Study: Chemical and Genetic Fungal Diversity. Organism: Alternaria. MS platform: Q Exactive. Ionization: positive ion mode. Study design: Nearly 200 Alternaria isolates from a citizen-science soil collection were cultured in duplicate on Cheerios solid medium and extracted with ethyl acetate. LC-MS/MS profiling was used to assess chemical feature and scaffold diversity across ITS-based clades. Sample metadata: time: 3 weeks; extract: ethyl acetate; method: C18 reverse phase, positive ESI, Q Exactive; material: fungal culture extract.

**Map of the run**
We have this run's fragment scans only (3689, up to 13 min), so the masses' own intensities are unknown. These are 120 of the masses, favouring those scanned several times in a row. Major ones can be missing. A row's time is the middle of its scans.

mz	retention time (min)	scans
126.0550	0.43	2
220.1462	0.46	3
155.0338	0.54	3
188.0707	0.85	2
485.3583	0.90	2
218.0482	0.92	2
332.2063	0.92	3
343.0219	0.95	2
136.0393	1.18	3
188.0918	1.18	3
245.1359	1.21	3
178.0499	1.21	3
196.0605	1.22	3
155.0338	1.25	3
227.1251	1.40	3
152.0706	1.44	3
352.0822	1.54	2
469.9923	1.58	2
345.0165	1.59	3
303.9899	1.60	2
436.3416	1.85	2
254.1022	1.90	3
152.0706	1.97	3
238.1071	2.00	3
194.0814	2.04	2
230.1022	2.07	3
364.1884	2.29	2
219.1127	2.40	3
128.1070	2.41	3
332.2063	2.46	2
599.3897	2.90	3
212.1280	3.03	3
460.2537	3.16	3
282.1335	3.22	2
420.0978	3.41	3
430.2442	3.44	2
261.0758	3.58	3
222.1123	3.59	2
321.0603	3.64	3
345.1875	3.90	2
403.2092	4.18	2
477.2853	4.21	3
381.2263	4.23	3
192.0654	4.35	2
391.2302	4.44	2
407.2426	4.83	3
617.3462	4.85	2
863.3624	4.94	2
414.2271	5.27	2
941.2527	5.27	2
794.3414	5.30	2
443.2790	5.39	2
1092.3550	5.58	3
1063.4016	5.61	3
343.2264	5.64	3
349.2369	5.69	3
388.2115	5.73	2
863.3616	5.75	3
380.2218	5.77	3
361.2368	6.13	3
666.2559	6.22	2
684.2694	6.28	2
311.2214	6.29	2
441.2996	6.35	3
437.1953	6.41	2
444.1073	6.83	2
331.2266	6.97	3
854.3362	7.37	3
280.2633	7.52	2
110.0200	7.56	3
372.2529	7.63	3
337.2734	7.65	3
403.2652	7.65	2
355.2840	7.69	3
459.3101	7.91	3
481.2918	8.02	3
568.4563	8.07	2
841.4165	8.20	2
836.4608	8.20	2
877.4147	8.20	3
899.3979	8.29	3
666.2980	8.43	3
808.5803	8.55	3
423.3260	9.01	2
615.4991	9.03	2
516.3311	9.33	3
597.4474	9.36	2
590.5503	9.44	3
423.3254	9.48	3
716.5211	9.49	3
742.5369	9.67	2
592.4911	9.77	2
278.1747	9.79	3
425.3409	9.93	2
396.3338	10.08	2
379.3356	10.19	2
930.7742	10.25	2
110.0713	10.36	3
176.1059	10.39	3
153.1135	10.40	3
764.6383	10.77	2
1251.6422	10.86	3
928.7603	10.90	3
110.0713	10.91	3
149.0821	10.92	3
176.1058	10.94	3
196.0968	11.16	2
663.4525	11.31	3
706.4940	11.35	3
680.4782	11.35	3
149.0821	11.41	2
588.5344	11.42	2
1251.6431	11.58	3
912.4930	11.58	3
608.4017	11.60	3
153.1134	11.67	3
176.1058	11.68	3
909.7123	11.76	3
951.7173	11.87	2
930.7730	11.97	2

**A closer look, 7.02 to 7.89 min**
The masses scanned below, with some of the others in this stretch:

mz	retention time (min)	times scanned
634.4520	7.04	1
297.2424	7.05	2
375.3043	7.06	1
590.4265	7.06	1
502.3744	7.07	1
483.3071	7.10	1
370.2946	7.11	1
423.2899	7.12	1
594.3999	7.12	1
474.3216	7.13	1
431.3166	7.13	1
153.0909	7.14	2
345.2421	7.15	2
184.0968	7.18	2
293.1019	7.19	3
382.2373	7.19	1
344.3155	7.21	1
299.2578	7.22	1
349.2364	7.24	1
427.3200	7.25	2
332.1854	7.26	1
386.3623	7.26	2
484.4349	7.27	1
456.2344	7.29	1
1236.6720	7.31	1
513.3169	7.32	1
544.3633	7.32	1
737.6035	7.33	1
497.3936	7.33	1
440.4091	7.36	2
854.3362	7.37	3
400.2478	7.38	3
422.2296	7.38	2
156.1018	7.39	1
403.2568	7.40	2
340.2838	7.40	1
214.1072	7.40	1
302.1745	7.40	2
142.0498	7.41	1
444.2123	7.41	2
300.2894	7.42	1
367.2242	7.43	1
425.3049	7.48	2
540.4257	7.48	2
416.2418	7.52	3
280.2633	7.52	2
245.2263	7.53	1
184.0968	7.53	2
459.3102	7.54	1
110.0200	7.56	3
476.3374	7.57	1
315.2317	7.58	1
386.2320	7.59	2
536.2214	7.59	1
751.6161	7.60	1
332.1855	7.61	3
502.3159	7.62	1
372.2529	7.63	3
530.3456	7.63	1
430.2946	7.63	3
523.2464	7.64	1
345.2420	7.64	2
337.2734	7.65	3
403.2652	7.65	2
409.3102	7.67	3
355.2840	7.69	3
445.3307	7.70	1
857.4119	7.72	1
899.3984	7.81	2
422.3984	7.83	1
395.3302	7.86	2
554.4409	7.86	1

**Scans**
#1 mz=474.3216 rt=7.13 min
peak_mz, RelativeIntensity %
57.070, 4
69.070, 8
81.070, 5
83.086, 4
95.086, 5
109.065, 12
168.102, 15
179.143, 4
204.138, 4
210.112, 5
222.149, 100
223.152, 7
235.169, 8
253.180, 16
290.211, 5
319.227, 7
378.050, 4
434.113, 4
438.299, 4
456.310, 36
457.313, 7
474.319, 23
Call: Ion formula C28H44NO5+; adduct and structure open.
Peak formulas, by exact mass:
- m/z 57.070 C4H9+
- m/z 69.070 C5H9+
- m/z 81.070 C6H9+
- m/z 83.086 C6H11+
- m/z 95.086 C7H11+
- m/z 109.065 C7H9O+
- m/z 168.102 C9H14NO2+
- m/z 179.143 C12H19O+
- m/z 210.112 C11H16NO3+
- m/z 222.149 C13H20NO2+
- m/z 235.169 C15H23O2+
- m/z 253.180 C15H25O3+
- m/z 290.211 C18H28NO2+
- m/z 319.227 C20H31O3+
- m/z 438.299 C28H40NO3+ loss of 2 H2O
- m/z 456.310 C28H42NO4+ loss of H2O
- m/z 474.319 C28H44NO5+ precursor

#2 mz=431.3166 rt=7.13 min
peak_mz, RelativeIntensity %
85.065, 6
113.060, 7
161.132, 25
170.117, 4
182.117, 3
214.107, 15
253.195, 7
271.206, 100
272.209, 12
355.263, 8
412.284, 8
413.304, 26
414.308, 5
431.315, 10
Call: C27H43O4+; most likely C27H42O4 as [M+H]+. No structure assigned. Likely class: Steroids and steroid derivatives.
Peak formulas, by exact mass:
- m/z 85.065 C5H9O+
- m/z 113.060 C6H9O2+
- m/z 161.132 C12H17+
- m/z 253.195 C19H25+
- m/z 271.206 C19H27O+
- m/z 355.263 C24H35O2+ loss of C3H8O2
- m/z 413.304 C27H41O3+ loss of H2O
- m/z 431.315 C27H43O4+ precursor

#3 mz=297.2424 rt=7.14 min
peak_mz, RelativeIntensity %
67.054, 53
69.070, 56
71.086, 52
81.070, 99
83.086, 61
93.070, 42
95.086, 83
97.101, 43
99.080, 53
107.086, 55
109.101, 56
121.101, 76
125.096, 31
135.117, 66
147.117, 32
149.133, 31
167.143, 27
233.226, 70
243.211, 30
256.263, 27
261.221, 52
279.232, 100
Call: Ion formula C18H33O3+; adduct and structure open.
Peak formulas, by exact mass:
- m/z 67.054 C5H7+
- m/z 69.070 C5H9+
- m/z 71.086 C5H11+
- m/z 81.070 C6H9+
- m/z 83.086 C6H11+
- m/z 93.070 C7H9+
- m/z 95.086 C7H11+
- m/z 97.101 C7H13+
- m/z 99.080 C6H11O+
- m/z 107.086 C8H11+
- m/z 109.101 C8H13+
- m/z 121.101 C9H13+
- m/z 125.096 C8H13O+
- m/z 135.117 C10H15+
- m/z 147.117 C11H15+
- m/z 149.133 C11H17+
- m/z 167.143 C11H19O+
- m/z 233.226 C17H29+ loss of CH2O2 + H2O
- m/z 243.211 C18H27+ loss of 3 H2O
- m/z 261.221 C18H29O+ loss of 2 H2O
- m/z 279.232 C18H31O2+ loss of H2O

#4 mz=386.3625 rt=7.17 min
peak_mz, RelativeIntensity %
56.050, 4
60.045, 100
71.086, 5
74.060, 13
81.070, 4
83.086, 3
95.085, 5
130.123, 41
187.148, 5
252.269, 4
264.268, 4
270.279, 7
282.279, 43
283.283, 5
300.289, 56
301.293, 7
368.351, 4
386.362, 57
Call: Ion formula C23H48NO3+; adduct and structure open.
Peak formulas, by exact mass:
- m/z 60.045 C2H6NO+
- m/z 71.086 C5H11+
- m/z 74.060 C3H8NO+
- m/z 95.085 C7H11+
- m/z 130.123 C7H16NO+
- m/z 187.148 C14H19+
- m/z 252.269 C17H34N+
- m/z 270.279 C17H36NO+
- m/z 282.279 C18H36NO+
- m/z 300.289 C18H38NO2+ loss of C5H10O
- m/z 386.362 C23H48NO3+ precursor

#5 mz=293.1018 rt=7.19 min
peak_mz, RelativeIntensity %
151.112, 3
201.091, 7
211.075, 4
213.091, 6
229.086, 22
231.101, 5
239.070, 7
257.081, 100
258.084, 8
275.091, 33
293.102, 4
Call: [M+H]+ of Altenuene (C15H16O6); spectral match. COc1cc(O)c2c(c1)C1=CC(O)C(O)CC1(C)OC2=O.
Peak formulas, by exact mass:
- m/z 201.091 C13H13O2+ loss of C2H4O4
- m/z 211.075 C14H11O2+
- m/z 213.091 C14H13O2+ loss of CH4O4
- m/z 229.086 C14H13O3+ loss of CH2O2 + H2O
- m/z 231.101 C14H15O3+ loss of CH2O3
- m/z 239.070 C15H11O3+ loss of 3 H2O
- m/z 257.081 C15H13O4+ loss of 2 H2O
- m/z 275.091 C15H15O5+ loss of H2O
- m/z 293.102 C15H17O6+ precursor

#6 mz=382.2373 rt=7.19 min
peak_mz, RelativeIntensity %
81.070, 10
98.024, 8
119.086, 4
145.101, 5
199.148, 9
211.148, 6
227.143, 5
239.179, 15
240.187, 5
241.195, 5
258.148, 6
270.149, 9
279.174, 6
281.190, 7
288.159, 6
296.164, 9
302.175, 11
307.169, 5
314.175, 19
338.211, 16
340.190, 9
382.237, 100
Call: Ion formula C24H32NO3+; adduct and structure open.
Peak formulas, by exact mass:
- m/z 81.070 C6H9+
- m/z 98.024 C4H4NO2+
- m/z 119.086 C9H11+
- m/z 145.101 C11H13+
- m/z 199.148 C15H19+
- m/z 211.148 C16H19+
- m/z 227.143 C16H19O+
- m/z 239.179 C18H23+
- m/z 240.187 C18H24+•
- m/z 241.195 C18H25+
- m/z 258.148 C16H20NO2+
- m/z 270.149 C17H20NO2+
- m/z 279.174 C20H23O+
- m/z 281.190 C20H25O+
- m/z 288.159 C17H22NO3+ loss of C7H10
- m/z 296.164 C19H22NO2+ loss of C5H10O
- m/z 302.175 C18H24NO3+ loss of C6H8
- m/z 307.169 C21H23O2+ loss of C3H9NO
- m/z 314.175 C19H24NO3+ loss of C5H8
- m/z 338.211 C22H28NO2+ loss of C2H4O
- m/z 340.190 C21H26NO3+ loss of C3H6
- m/z 382.237 C24H32NO3+ precursor

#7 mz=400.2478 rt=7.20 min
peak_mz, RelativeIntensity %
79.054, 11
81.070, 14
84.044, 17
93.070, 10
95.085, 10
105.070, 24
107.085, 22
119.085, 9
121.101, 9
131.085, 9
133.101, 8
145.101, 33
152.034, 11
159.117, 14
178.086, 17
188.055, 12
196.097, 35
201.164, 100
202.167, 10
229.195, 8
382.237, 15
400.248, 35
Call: [M+H]+, C24H33NO4, CC=CC=CC1C=CC2CC(C)CCC2C1(C)C(O)=C1C(=O)C(C(C)O)N=C1O, Altersetin [level 2] Could also be CC=CC=CC1C=CC2CC(C)CCC2C1(C)C(=O)c1c(O)[nH]c(C(C)O)c1O. (Organoheterocyclic compounds > Pyrrolines).
Peak formulas, by exact mass:
- m/z 79.054 C6H7+
- m/z 81.070 C6H9+
- m/z 84.044 C4H6NO+
- m/z 93.070 C7H9+
- m/z 95.085 C7H11+
- m/z 105.070 C8H9+
- m/z 107.085 C8H11+
- m/z 119.085 C9H11+
- m/z 121.101 C9H13+
- m/z 131.085 C10H11+
- m/z 133.101 C10H13+
- m/z 145.101 C11H13+
- m/z 152.034 C7H6NO3+
- m/z 159.117 C12H15+
- m/z 178.086 C10H12NO2+
- m/z 196.097 C10H14NO3+
- m/z 201.164 C15H21+
- m/z 382.237 C24H32NO3+ loss of H2O
- m/z 400.248 C24H34NO4+ precursor

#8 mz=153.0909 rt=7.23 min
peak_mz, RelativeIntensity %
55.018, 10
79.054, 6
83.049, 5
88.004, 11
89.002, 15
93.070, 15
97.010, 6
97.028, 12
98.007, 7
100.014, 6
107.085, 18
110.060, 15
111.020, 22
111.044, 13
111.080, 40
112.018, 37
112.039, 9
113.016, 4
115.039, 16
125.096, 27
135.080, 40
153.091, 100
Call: Ion formula C9H13O2+; adduct and structure open.
Peak formulas, by exact mass:
- m/z 55.018 C3H3O+ loss of C6H10O
- m/z 79.054 C6H7+ loss of C3H6O2
- m/z 83.049 C5H7O+ loss of C4H6O
- m/z 93.070 C7H9+ loss of C2H4O2
- m/z 97.028 C5H5O2+ loss of C4H8
- m/z 107.085 C8H11+ loss of CH2O2
- m/z 111.044 C6H7O2+ loss of C3H6
- m/z 111.080 C7H11O+ loss of C2H2O
- m/z 125.096 C8H13O+ loss of CO
- m/z 135.080 C9H11O+ loss of H2O
- m/z 153.091 C9H13O2+ precursor

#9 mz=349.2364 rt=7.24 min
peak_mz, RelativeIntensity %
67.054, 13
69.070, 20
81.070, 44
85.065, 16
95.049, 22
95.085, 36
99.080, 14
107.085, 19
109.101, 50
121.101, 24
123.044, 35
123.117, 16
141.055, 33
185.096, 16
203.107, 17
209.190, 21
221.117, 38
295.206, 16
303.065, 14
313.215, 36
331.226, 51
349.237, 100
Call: Ion formula C21H33O4+; adduct and structure open.
Peak formulas, by exact mass:
- m/z 67.054 C5H7+
- m/z 69.070 C5H9+
- m/z 81.070 C6H9+
- m/z 85.065 C5H9O+
- m/z 95.049 C6H7O+
- m/z 95.085 C7H11+
- m/z 99.080 C6H11O+
- m/z 107.085 C8H11+
- m/z 109.101 C8H13+
- m/z 121.101 C9H13+
- m/z 123.044 C7H7O2+
- m/z 123.117 C9H15+
- m/z 141.055 C7H9O3+
- m/z 185.096 C13H13O+
- m/z 203.107 C13H15O2+
- m/z 209.190 C14H25O+
- m/z 221.117 C13H17O3+
- m/z 295.206 C21H27O+ loss of 3 H2O
- m/z 313.215 C21H29O2+ loss of 2 H2O
- m/z 331.226 C21H31O3+ loss of H2O
- m/z 349.237 C21H33O4+ precursor

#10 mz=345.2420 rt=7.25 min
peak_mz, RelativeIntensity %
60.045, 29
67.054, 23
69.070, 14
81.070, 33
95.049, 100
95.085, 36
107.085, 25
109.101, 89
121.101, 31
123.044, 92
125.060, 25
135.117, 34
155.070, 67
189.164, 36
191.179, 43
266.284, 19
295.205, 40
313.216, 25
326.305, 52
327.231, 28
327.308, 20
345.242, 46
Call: Ion formula C22H33O3+; adduct and structure open. Likely class: Prenol lipids.
Peak formulas, by exact mass:
- m/z 67.054 C5H7+
- m/z 69.070 C5H9+
- m/z 81.070 C6H9+
- m/z 95.049 C6H7O+
- m/z 95.085 C7H11+
- m/z 107.085 C8H11+
- m/z 109.101 C8H13+
- m/z 121.101 C9H13+
- m/z 123.044 C7H7O2+
- m/z 125.060 C7H9O2+
- m/z 135.117 C10H15+
- m/z 155.070 C8H11O3+
- m/z 189.164 C14H21+
- m/z 191.179 C14H23+
- m/z 295.205 C21H27O+
- m/z 313.216 C21H29O2+ loss of CH4O
- m/z 327.231 C22H31O2+ loss of H2O
- m/z 345.242 C22H33O3+ precursor

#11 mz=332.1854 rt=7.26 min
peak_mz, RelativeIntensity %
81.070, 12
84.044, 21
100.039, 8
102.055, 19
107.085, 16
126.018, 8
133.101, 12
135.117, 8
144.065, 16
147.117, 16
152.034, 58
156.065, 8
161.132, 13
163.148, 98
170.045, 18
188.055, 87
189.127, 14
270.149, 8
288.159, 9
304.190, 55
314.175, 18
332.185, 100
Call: Ion formula C19H26NO4+; adduct and structure open.
Peak formulas, by exact mass:
- m/z 81.070 C6H9+
- m/z 84.044 C4H6NO+
- m/z 100.039 C4H6NO2+
- m/z 102.055 C4H8NO2+
- m/z 107.085 C8H11+
- m/z 126.018 C5H4NO3+
- m/z 133.101 C10H13+
- m/z 135.117 C10H15+
- m/z 144.065 C6H10NO3+
- m/z 147.117 C11H15+
- m/z 152.034 C7H6NO3+
- m/z 156.065 C7H10NO3+
- m/z 161.132 C12H17+
- m/z 163.148 C12H19+
- m/z 170.045 C7H8NO4+
- m/z 189.127 C13H17O+
- m/z 270.149 C17H20NO2+ loss of C2H6O2
- m/z 288.159 C17H22NO3+ loss of C2H4O
- m/z 304.190 C18H26NO3+ loss of CO
- m/z 314.175 C19H24NO3+ loss of H2O
- m/z 332.185 C19H26NO4+ precursor

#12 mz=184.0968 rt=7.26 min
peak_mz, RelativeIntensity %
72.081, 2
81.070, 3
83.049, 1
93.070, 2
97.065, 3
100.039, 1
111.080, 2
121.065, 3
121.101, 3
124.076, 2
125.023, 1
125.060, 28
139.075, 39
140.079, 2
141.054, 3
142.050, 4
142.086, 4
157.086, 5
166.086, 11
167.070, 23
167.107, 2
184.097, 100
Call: C9H14NO3+; most likely C9H13NO3 as [M+H]+. No structure assigned.
Peak formulas, by exact mass:
- m/z 72.081 C4H10N+
- m/z 81.070 C6H9+
- m/z 93.070 C7H9+ loss of C2H5NO3
- m/z 97.065 C6H9O+ loss of C3H5NO2
- m/z 111.080 C7H11O+ loss of C2H3NO2
- m/z 121.065 C8H9O+ loss of CH5NO2
- m/z 124.076 C7H10NO+ loss of C2H4O2
- m/z 125.060 C7H9O2+ loss of C2H5NO
- m/z 139.075 C8H11O2+ loss of CH3NO
- m/z 141.054 C7H9O3+ loss of C2H5N
- m/z 142.050 C6H8NO3+ loss of C3H6
- m/z 142.086 C7H12NO2+ loss of C2H2O
- m/z 157.086 C8H13O3+ loss of HCN
- m/z 166.086 C9H12NO2+ loss of H2O
- m/z 167.070 C9H11O3+ loss of NH3
- m/z 184.097 C9H14NO3+ precursor
Possible structures for C9H13NO3 [M+H]+ (probability):
- 0.15 3-Aipta, CC(=O)C1=C(O)C(C(C)C)NC1=O
- 0.85 other

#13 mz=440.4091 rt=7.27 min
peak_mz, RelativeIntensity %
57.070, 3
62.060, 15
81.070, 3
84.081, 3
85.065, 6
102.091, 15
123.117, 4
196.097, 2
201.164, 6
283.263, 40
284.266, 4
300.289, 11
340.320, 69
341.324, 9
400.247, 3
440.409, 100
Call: C27H54NO3+; most likely C27H53NO3 as [M+H]+. No structure assigned. Likely class: Fatty Acyls.
Peak formulas, by exact mass:
- m/z 57.070 C4H9+
- m/z 62.060 C2H8NO+
- m/z 81.070 C6H9+
- m/z 84.081 C5H10N+
- m/z 85.065 C5H9O+
- m/z 102.091 C5H12NO+
- m/z 123.117 C9H15+
- m/z 201.164 C15H21+
- m/z 283.263 C18H35O2+
- m/z 300.289 C18H38NO2+
- m/z 340.320 C21H42NO2+
- m/z 440.409 C27H54NO3+ precursor
Possible structures for C27H53NO3 [M+H]+ (probability):
- 0.20 CCCCCCCCCCCCCCCC(=O)OCCN1C(C)(C)CC(O)CC1(C)C (in silico)
- 0.80 other

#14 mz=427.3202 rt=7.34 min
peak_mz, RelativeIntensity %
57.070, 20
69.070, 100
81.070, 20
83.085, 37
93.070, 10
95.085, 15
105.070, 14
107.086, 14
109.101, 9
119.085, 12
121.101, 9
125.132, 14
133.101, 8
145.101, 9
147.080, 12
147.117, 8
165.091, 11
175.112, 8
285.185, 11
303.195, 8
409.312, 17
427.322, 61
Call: Level 3: related to the [M+H]+ ion of Ergosterol peroxide, CC(C)C(C)C=CC(C)C1CCC2C1(C)CCC1C23C=CC2(CC(O)CCC12C)OO3, with -H2 (-2.0157 Da). Formula C28H42O3, [M+H]+. The formula is firmer than the structure.
Peak formulas, by exact mass:
- m/z 57.070 C4H9+
- m/z 69.070 C5H9+
- m/z 81.070 C6H9+
- m/z 83.085 C6H11+
- m/z 93.070 C7H9+
- m/z 95.085 C7H11+
- m/z 105.070 C8H9+
- m/z 107.086 C8H11+
- m/z 109.101 C8H13+
- m/z 119.085 C9H11+
- m/z 121.101 C9H13+
- m/z 133.101 C10H13+
- m/z 145.101 C11H13+
- m/z 147.080 C10H11O+
- m/z 147.117 C11H15+
- m/z 175.112 C12H15O+
- m/z 427.322 C28H43O3+ precursor

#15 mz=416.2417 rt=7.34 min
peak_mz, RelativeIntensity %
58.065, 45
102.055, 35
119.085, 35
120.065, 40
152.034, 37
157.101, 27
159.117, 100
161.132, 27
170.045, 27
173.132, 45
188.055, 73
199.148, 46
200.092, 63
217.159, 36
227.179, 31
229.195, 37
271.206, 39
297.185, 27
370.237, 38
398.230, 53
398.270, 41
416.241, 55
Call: C24H34NO5+; most likely C24H33NO5 as [M+H]+. No structure assigned.
Peak formulas, by exact mass:
- m/z 58.065 C3H8N+
- m/z 102.055 C4H8NO2+
- m/z 119.085 C9H11+
- m/z 120.065 C4H10NO3+
- m/z 152.034 C7H6NO3+
- m/z 157.101 C12H13+
- m/z 159.117 C12H15+
- m/z 161.132 C12H17+
- m/z 170.045 C7H8NO4+
- m/z 173.132 C13H17+
- m/z 188.055 C7H10NO5+
- m/z 199.148 C15H19+
- m/z 200.092 C9H14NO4+
- m/z 217.159 C15H21O+
- m/z 227.179 C17H23+
- m/z 229.195 C17H25+
- m/z 271.206 C19H27O+
- m/z 297.185 C20H25O2+
- m/z 370.237 C23H32NO3+ loss of CH2O2
- m/z 416.241 C24H34NO5+ precursor

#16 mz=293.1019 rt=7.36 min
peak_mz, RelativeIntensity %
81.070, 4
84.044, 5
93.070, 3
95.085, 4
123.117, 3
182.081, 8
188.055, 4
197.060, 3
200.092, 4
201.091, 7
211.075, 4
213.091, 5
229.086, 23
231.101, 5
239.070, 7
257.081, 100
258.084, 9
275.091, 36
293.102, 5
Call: [M+H]+ of C15H16O6. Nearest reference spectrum Altenuene, COc1cc(O)c2c(c1)C1=CC(O)C(O)CC1(C)OC2=O; the fit is partial, so an isomer is as likely.
Peak formulas, by exact mass:
- m/z 197.060 C13H9O2+
- m/z 201.091 C13H13O2+ loss of C2H4O4
- m/z 211.075 C14H11O2+
- m/z 213.091 C14H13O2+ loss of CH4O4
- m/z 229.086 C14H13O3+ loss of CH2O2 + H2O
- m/z 231.101 C14H15O3+ loss of CH2O3
- m/z 239.070 C15H11O3+ loss of 3 H2O
- m/z 257.081 C15H13O4+ loss of 2 H2O
- m/z 275.091 C15H15O5+ loss of H2O
- m/z 293.102 C15H17O6+ precursor

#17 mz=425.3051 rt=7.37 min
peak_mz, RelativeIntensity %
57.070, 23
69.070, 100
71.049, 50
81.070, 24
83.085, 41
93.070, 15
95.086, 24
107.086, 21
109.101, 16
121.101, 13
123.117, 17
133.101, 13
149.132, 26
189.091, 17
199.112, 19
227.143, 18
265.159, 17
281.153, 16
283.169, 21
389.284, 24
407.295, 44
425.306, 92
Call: Ion formula C28H41O3+; adduct and structure open. Likely class: Steroids and steroid derivatives.
Peak formulas, by exact mass:
- m/z 57.070 C4H9+
- m/z 69.070 C5H9+
- m/z 71.049 C4H7O+
- m/z 81.070 C6H9+
- m/z 83.085 C6H11+
- m/z 93.070 C7H9+
- m/z 95.086 C7H11+
- m/z 107.086 C8H11+
- m/z 109.101 C8H13+
- m/z 121.101 C9H13+
- m/z 123.117 C9H15+
- m/z 133.101 C10H13+
- m/z 149.132 C11H17+
- m/z 189.091 C12H13O2+
- m/z 199.112 C14H15O+
- m/z 227.143 C16H19O+
- m/z 265.159 C19H21O+
- m/z 281.153 C19H21O2+
- m/z 283.169 C19H23O2+
- m/z 389.284 C28H37O+ loss of 2 H2O
- m/z 407.295 C28H39O2+ loss of H2O
- m/z 425.306 C28H41O3+ precursor

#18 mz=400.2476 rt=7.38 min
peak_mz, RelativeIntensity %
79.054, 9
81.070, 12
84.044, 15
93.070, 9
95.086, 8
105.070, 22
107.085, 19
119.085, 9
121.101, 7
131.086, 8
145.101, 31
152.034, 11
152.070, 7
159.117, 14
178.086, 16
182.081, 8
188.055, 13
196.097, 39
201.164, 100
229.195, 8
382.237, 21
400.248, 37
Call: Tentative: Altersetin (C24H33NO4, [M+H]+), C(C=CC)=CC1C=CC2CC(C)CCC2C1(C)C(O)=C1C(=O)C(C(C)O)N=C1O, or a close isomer. Could also be CC=CC=CC1C=CC2CC(C)CCC2C1(C)C(=O)c1c(O)[nH]c(C(C)O)c1O.
Peak formulas, by exact mass:
- m/z 79.054 C6H7+
- m/z 81.070 C6H9+
- m/z 84.044 C4H6NO+
- m/z 93.070 C7H9+
- m/z 95.086 C7H11+
- m/z 105.070 C8H9+
- m/z 107.085 C8H11+
- m/z 119.085 C9H11+
- m/z 121.101 C9H13+
- m/z 131.086 C10H11+
- m/z 145.101 C11H13+
- m/z 152.034 C7H6NO3+
- m/z 152.070 C8H10NO2+
- m/z 159.117 C12H15+
- m/z 178.086 C10H12NO2+
- m/z 182.081 C9H12NO3+
- m/z 196.097 C10H14NO3+
- m/z 201.164 C15H21+
- m/z 382.237 C24H32NO3+ loss of H2O
- m/z 400.248 C24H34NO4+ precursor

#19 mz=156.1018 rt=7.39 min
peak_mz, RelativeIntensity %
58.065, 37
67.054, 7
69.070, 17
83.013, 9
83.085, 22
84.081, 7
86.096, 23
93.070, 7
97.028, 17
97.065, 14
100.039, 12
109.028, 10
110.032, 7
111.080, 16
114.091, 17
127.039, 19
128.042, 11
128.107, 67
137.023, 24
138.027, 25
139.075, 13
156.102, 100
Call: Ion formula C8H14NO2+; adduct and structure open.
Peak formulas, by exact mass:
- m/z 58.065 C3H8N+ loss of C5H6O2
- m/z 67.054 C5H7+ loss of C3H7NO2
- m/z 69.070 C5H9+ loss of C3H5NO2
- m/z 83.013 C4H3O2+ loss of C4H11N
- m/z 83.085 C6H11+ loss of C2H3NO2
- m/z 84.081 C5H10N+ loss of C3H4O2
- m/z 86.096 C5H12N+ loss of C3H2O2
- m/z 93.070 C7H9+ loss of CH5NO2
- m/z 97.028 C5H5O2+ loss of C3H9N
- m/z 97.065 C6H9O+ loss of C2H5NO
- m/z 100.039 C4H6NO2+ loss of C4H8
- m/z 111.080 C7H11O+ loss of CH3NO
- m/z 114.091 C6H12NO+ loss of C2H2O
- m/z 128.107 C7H14NO+ loss of CO
- m/z 139.075 C8H11O2+ loss of NH3
- m/z 156.102 C8H14NO2+ precursor

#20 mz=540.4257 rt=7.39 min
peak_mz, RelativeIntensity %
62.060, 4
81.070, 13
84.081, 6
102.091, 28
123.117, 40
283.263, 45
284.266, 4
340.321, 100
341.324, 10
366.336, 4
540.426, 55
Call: Ion formula C31H58NO6+; adduct and structure open. Likely class: Fatty Acyls.
Peak formulas, by exact mass:
- m/z 62.060 C2H8NO+
- m/z 81.070 C6H9+
- m/z 84.081 C5H10N+
- m/z 102.091 C5H12NO+
- m/z 123.117 C9H15+
- m/z 283.263 C18H35O2+
- m/z 340.321 C21H42NO2+
- m/z 366.336 C23H44NO2+
- m/z 540.426 C31H58NO6+ precursor

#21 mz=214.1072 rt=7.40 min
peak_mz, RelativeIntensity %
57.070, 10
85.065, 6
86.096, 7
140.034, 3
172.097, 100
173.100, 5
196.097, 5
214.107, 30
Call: Ion formula C10H16NO4+; adduct and structure open.
Peak formulas, by exact mass:
- m/z 57.070 C4H9+
- m/z 85.065 C5H9O+
- m/z 86.096 C5H12N+
- m/z 172.097 C8H14NO3+ loss of C2H2O
- m/z 196.097 C10H14NO3+ loss of H2O
- m/z 214.107 C10H16NO4+ precursor

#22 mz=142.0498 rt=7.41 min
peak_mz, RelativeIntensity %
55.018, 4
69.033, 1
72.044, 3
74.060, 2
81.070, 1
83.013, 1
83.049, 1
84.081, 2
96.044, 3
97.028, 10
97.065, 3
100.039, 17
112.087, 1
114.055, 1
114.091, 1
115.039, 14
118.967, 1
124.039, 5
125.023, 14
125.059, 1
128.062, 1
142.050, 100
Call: C6H8NO3+; most likely C6H7NO3 as [M+H]+. No structure assigned.
Peak formulas, by exact mass:
- m/z 55.018 C3H3O+ loss of C3H5NO2
- m/z 69.033 C4H5O+ loss of C2H3NO2
- m/z 72.044 C3H6NO+ loss of C3H2O2
- m/z 83.013 C4H3O2+ loss of C2H5NO
- m/z 83.049 C5H7O+ loss of CHNO2
- m/z 96.044 C5H6NO+ loss of CH2O2
- m/z 97.028 C5H5O2+ loss of CH3NO
- m/z 100.039 C4H6NO2+ loss of C2H2O
- m/z 114.055 C5H8NO2+ loss of CO
- m/z 115.039 C5H7O3+ loss of HCN
- m/z 124.039 C6H6NO2+ loss of H2O
- m/z 125.023 C6H5O3+ loss of NH3
- m/z 142.050 C6H8NO3+ precursor
Possible structures for C6H7NO3 [M+H]+ (probability):
- 0.06 azepane-2,4,5-trione, O=C1CC(=O)C(=O)CCN1
- 0.04 4-acetyl-3-hydroxy-1,2-dihydropyrrol-5-one, CC(=O)C1=C(O)CNC1=O
- 0.03 4-hydroxy-6-oxo-2,3-dihydro-1H-pyridine-5-carbaldehyde, O=CC1=C(O)CCNC1=O
- 0.03 3-acetyl-4-hydroxy-1,2-dihydropyrrol-5-one, CC(=O)C1=C(O)C(=O)NC1
- 0.84 other

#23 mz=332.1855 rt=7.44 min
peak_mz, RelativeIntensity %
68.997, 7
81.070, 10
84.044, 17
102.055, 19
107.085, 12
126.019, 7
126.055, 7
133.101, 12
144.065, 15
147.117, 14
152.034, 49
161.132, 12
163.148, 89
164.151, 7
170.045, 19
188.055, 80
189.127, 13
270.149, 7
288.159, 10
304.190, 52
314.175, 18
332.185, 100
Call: Ion formula C19H26NO4+; adduct and structure open.
Peak formulas, by exact mass:
- m/z 68.997 C3HO2+
- m/z 81.070 C6H9+
- m/z 84.044 C4H6NO+
- m/z 102.055 C4H8NO2+
- m/z 107.085 C8H11+
- m/z 126.019 C5H4NO3+
- m/z 126.055 C6H8NO2+
- m/z 133.101 C10H13+
- m/z 144.065 C6H10NO3+
- m/z 147.117 C11H15+
- m/z 152.034 C7H6NO3+
- m/z 161.132 C12H17+
- m/z 163.148 C12H19+
- m/z 170.045 C7H8NO4+
- m/z 189.127 C13H17O+
- m/z 270.149 C17H20NO2+ loss of C2H6O2
- m/z 288.159 C17H22NO3+ loss of C2H4O
- m/z 304.190 C18H26NO3+ loss of CO
- m/z 314.175 C19H24NO3+ loss of H2O
- m/z 332.185 C19H26NO4+ precursor

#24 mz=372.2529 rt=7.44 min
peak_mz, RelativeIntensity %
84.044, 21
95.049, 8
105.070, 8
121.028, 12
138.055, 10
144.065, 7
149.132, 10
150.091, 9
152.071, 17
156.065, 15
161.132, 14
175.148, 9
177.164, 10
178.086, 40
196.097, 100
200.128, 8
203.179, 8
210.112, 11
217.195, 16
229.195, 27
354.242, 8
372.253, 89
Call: C23H34NO3+; most likely C23H33NO3 as [M+H]+. No structure assigned.
Peak formulas, by exact mass:
- m/z 84.044 C4H6NO+
- m/z 95.049 C6H7O+
- m/z 105.070 C8H9+
- m/z 121.028 C7H5O2+
- m/z 138.055 C7H8NO2+
- m/z 144.065 C6H10NO3+
- m/z 149.132 C11H17+
- m/z 150.091 C9H12NO+
- m/z 152.071 C8H10NO2+
- m/z 156.065 C7H10NO3+
- m/z 161.132 C12H17+
- m/z 175.148 C13H19+
- m/z 177.164 C13H21+
- m/z 178.086 C10H12NO2+
- m/z 196.097 C10H14NO3+
- m/z 200.128 C10H18NO3+
- m/z 203.179 C15H23+
- m/z 210.112 C11H16NO3+
- m/z 217.195 C16H25+
- m/z 229.195 C17H25+
- m/z 354.242 C23H32NO2+ loss of H2O
- m/z 372.253 C23H34NO3+ precursor

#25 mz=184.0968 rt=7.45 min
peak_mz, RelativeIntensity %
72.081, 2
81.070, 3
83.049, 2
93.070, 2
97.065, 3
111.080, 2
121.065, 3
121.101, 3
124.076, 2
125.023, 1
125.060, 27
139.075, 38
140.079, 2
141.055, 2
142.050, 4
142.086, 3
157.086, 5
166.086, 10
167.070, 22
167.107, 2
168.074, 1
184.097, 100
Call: C9H14NO3+; most likely C9H13NO3 as [M+H]+. No structure assigned.
Peak formulas, by exact mass:
- m/z 72.081 C4H10N+
- m/z 81.070 C6H9+
- m/z 93.070 C7H9+ loss of C2H5NO3
- m/z 97.065 C6H9O+ loss of C3H5NO2
- m/z 111.080 C7H11O+ loss of C2H3NO2
- m/z 121.065 C8H9O+ loss of CH5NO2
- m/z 124.076 C7H10NO+ loss of C2H4O2
- m/z 125.060 C7H9O2+ loss of C2H5NO
- m/z 139.075 C8H11O2+ loss of CH3NO
- m/z 141.055 C7H9O3+ loss of C2H5N
- m/z 142.050 C6H8NO3+ loss of C3H6
- m/z 142.086 C7H12NO2+ loss of C2H2O
- m/z 157.086 C8H13O3+ loss of HCN
- m/z 166.086 C9H12NO2+ loss of H2O
- m/z 167.070 C9H11O3+ loss of NH3
- m/z 184.097 C9H14NO3+ precursor
Possible structures for C9H13NO3 [M+H]+ (probability):
- 0.15 3-Aipta, CC(=O)C1=C(O)C(C(C)C)NC1=O
- 0.85 other

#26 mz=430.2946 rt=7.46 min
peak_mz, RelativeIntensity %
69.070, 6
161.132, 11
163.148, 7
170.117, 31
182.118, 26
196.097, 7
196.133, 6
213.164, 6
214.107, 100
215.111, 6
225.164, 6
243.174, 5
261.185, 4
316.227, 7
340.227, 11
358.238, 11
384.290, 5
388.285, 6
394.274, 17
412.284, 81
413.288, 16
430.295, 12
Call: Level 2: C26H39NO4 | [M+H]+ | c1(C(C)CC)c(O)c(C(=O)C2C3C(C)CC(C)CC3C=CC2C2(C)OC2C)c(O)n1C.
Peak formulas, by exact mass:
- m/z 69.070 C5H9+
- m/z 161.132 C12H17+
- m/z 163.148 C12H19+
- m/z 170.117 C9H16NO2+
- m/z 182.118 C10H16NO2+
- m/z 196.097 C10H14NO3+
- m/z 196.133 C11H18NO2+
- m/z 213.164 C16H21+
- m/z 214.107 C10H16NO4+
- m/z 225.164 C17H21+
- m/z 243.174 C17H23O+
- m/z 261.185 C17H25O2+
- m/z 316.227 C20H30NO2+
- m/z 340.227 C22H30NO2+ loss of C4H10O2
- m/z 358.238 C22H32NO3+ loss of C4H8O
- m/z 384.290 C25H38NO2+ loss of CH2O2
- m/z 388.285 C24H38NO3+ loss of C2H2O
- m/z 394.274 C26H36NO2+ loss of 2 H2O
- m/z 412.284 C26H38NO3+ loss of H2O
- m/z 430.295 C26H40NO4+ precursor

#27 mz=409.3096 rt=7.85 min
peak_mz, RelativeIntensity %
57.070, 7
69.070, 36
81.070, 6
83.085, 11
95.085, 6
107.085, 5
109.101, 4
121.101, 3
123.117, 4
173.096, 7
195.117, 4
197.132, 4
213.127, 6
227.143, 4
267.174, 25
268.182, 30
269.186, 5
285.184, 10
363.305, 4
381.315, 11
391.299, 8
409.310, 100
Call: Best ion formula, uncertain: C28H41O2+. Likely class: Steroids and steroid derivatives.
Peak formulas, by exact mass:
- m/z 57.070 C4H9+
- m/z 69.070 C5H9+
- m/z 81.070 C6H9+
- m/z 83.085 C6H11+
- m/z 95.085 C7H11+
- m/z 107.085 C8H11+
- m/z 109.101 C8H13+
- m/z 121.101 C9H13+
- m/z 123.117 C9H15+
- m/z 173.096 C12H13O+
- m/z 195.117 C15H15+
- m/z 197.132 C15H17+
- m/z 213.127 C15H17O+
- m/z 227.143 C16H19O+
- m/z 267.174 C19H23O+
- m/z 268.182 C19H24O+•
- m/z 285.184 C19H25O2+
- m/z 363.305 C27H39+ loss of CH2O2
- m/z 381.315 C27H41O+ loss of CO
- m/z 391.299 C28H39O+ loss of H2O
- m/z 409.310 C28H41O2+ precursor

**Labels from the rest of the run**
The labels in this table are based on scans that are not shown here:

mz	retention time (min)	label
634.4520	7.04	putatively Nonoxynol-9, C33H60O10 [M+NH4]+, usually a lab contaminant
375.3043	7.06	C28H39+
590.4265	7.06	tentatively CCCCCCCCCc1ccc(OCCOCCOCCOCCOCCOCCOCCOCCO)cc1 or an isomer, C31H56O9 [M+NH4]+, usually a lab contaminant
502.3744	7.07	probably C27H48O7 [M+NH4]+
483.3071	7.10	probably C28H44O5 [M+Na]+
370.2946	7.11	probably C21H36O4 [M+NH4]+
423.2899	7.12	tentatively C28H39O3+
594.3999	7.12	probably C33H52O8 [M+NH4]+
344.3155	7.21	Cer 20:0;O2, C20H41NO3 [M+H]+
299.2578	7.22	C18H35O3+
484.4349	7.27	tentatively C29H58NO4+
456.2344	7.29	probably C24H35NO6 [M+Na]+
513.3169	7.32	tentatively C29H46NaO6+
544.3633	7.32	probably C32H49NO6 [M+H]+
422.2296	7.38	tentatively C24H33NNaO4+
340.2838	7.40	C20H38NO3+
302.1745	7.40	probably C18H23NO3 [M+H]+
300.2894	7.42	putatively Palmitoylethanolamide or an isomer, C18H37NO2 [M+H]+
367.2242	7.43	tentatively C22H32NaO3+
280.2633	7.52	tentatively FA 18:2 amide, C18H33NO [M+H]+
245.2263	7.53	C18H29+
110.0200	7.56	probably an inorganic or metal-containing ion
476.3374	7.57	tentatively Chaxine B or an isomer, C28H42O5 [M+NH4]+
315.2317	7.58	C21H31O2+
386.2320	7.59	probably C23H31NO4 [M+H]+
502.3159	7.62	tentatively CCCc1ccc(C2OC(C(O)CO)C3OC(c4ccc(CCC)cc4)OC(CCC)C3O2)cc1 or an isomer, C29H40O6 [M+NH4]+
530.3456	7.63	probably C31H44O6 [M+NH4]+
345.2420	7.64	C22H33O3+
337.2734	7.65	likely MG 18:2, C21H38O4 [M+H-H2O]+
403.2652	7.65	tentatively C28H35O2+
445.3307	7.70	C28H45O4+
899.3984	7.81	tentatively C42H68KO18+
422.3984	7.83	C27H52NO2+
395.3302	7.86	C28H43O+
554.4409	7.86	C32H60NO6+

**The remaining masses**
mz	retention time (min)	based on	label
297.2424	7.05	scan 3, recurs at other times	C18H33O3+ (perhaps background, or a peak's tail)
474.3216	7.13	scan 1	C28H44NO5+
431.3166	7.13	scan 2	probably C27H42O4 [M+H]+
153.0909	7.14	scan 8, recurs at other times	C9H13O2+ (perhaps background, or a peak's tail)
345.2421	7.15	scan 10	C22H33O3+
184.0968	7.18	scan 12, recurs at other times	probably C9H13NO3 [M+H]+ (perhaps background, or a peak's tail)
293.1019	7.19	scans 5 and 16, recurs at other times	putatively Altenuene, C15H16O6 [M+H]+ (perhaps background, or a peak's tail)
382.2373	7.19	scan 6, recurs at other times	C24H32NO3+ (perhaps background, or a peak's tail)
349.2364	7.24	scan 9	C21H33O4+
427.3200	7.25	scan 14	probably C28H42O3 [M+H]+
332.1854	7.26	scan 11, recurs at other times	C19H26NO4+ (perhaps background, or a peak's tail)
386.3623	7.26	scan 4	C23H48NO3+
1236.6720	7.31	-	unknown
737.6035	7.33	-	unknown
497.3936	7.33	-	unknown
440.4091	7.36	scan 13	probably C27H53NO3 [M+H]+
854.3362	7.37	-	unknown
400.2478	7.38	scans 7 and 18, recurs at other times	putatively Altersetin or an isomer, C24H33NO4 [M+H]+ (perhaps background, or a peak's tail)
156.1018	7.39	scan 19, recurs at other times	C8H14NO2+ (perhaps background, or a peak's tail)
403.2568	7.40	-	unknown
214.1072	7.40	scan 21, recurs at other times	C10H16NO4+ (perhaps background, or a peak's tail)
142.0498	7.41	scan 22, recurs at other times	probably C6H7NO3 [M+H]+ (perhaps background, or a peak's tail)
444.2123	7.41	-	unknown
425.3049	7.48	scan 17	C28H41O3+
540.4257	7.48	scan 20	C31H58NO6+
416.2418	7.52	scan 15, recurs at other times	probably C24H33NO5 [M+H]+ (perhaps background, or a peak's tail)
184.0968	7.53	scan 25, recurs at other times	probably C9H13NO3 [M+H]+ (perhaps background, or a peak's tail)
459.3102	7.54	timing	probably [M+H]+ of the molecule that gives 476.3374 (tentatively Chaxine B or an isomer)
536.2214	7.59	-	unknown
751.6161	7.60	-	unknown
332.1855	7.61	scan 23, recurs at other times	C19H26NO4+ (perhaps background, or a peak's tail)
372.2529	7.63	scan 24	probably C23H33NO3 [M+H]+
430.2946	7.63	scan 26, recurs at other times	putatively CCC(C)c1c(O)c(C(=O)C2C3C(C)CC(C)CC3C=CC2C2(C)OC2C)c(O)n1C, C26H39NO4 [M+H]+ (perhaps background, or a peak's tail)
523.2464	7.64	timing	probably [M+K]+ of the molecule that gives 502.3159 (C29H40O6)
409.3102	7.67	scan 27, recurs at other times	tentatively C28H41O2+ (perhaps background, or a peak's tail)
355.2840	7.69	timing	probably [M+H]+ of the molecule that gives 337.2734 (likely MG 18:2)
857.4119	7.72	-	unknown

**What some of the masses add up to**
- At 7.57 min, 2 masses probably come from one molecule, tentatively Chaxine B or an isomer (C28H42O5): 476.3374 [M+NH4]+ and 459.3102 [M+H]+.
- At 7.62 min, 2 masses probably come from one molecule, tentatively CCCc1ccc(C2OC(C(O)CO)C3OC(c4ccc(CCC)cc4)OC(CCC)C3O2)cc1 or an isomer (C29H40O6): 502.3159 [M+NH4]+ and 523.2464 [M+K]+.
- At 7.65 min, 2 masses probably come from one molecule, likely MG 18:2 (C21H38O4): 337.2734 [M+H-H2O]+ and 355.2840 [M+H]+.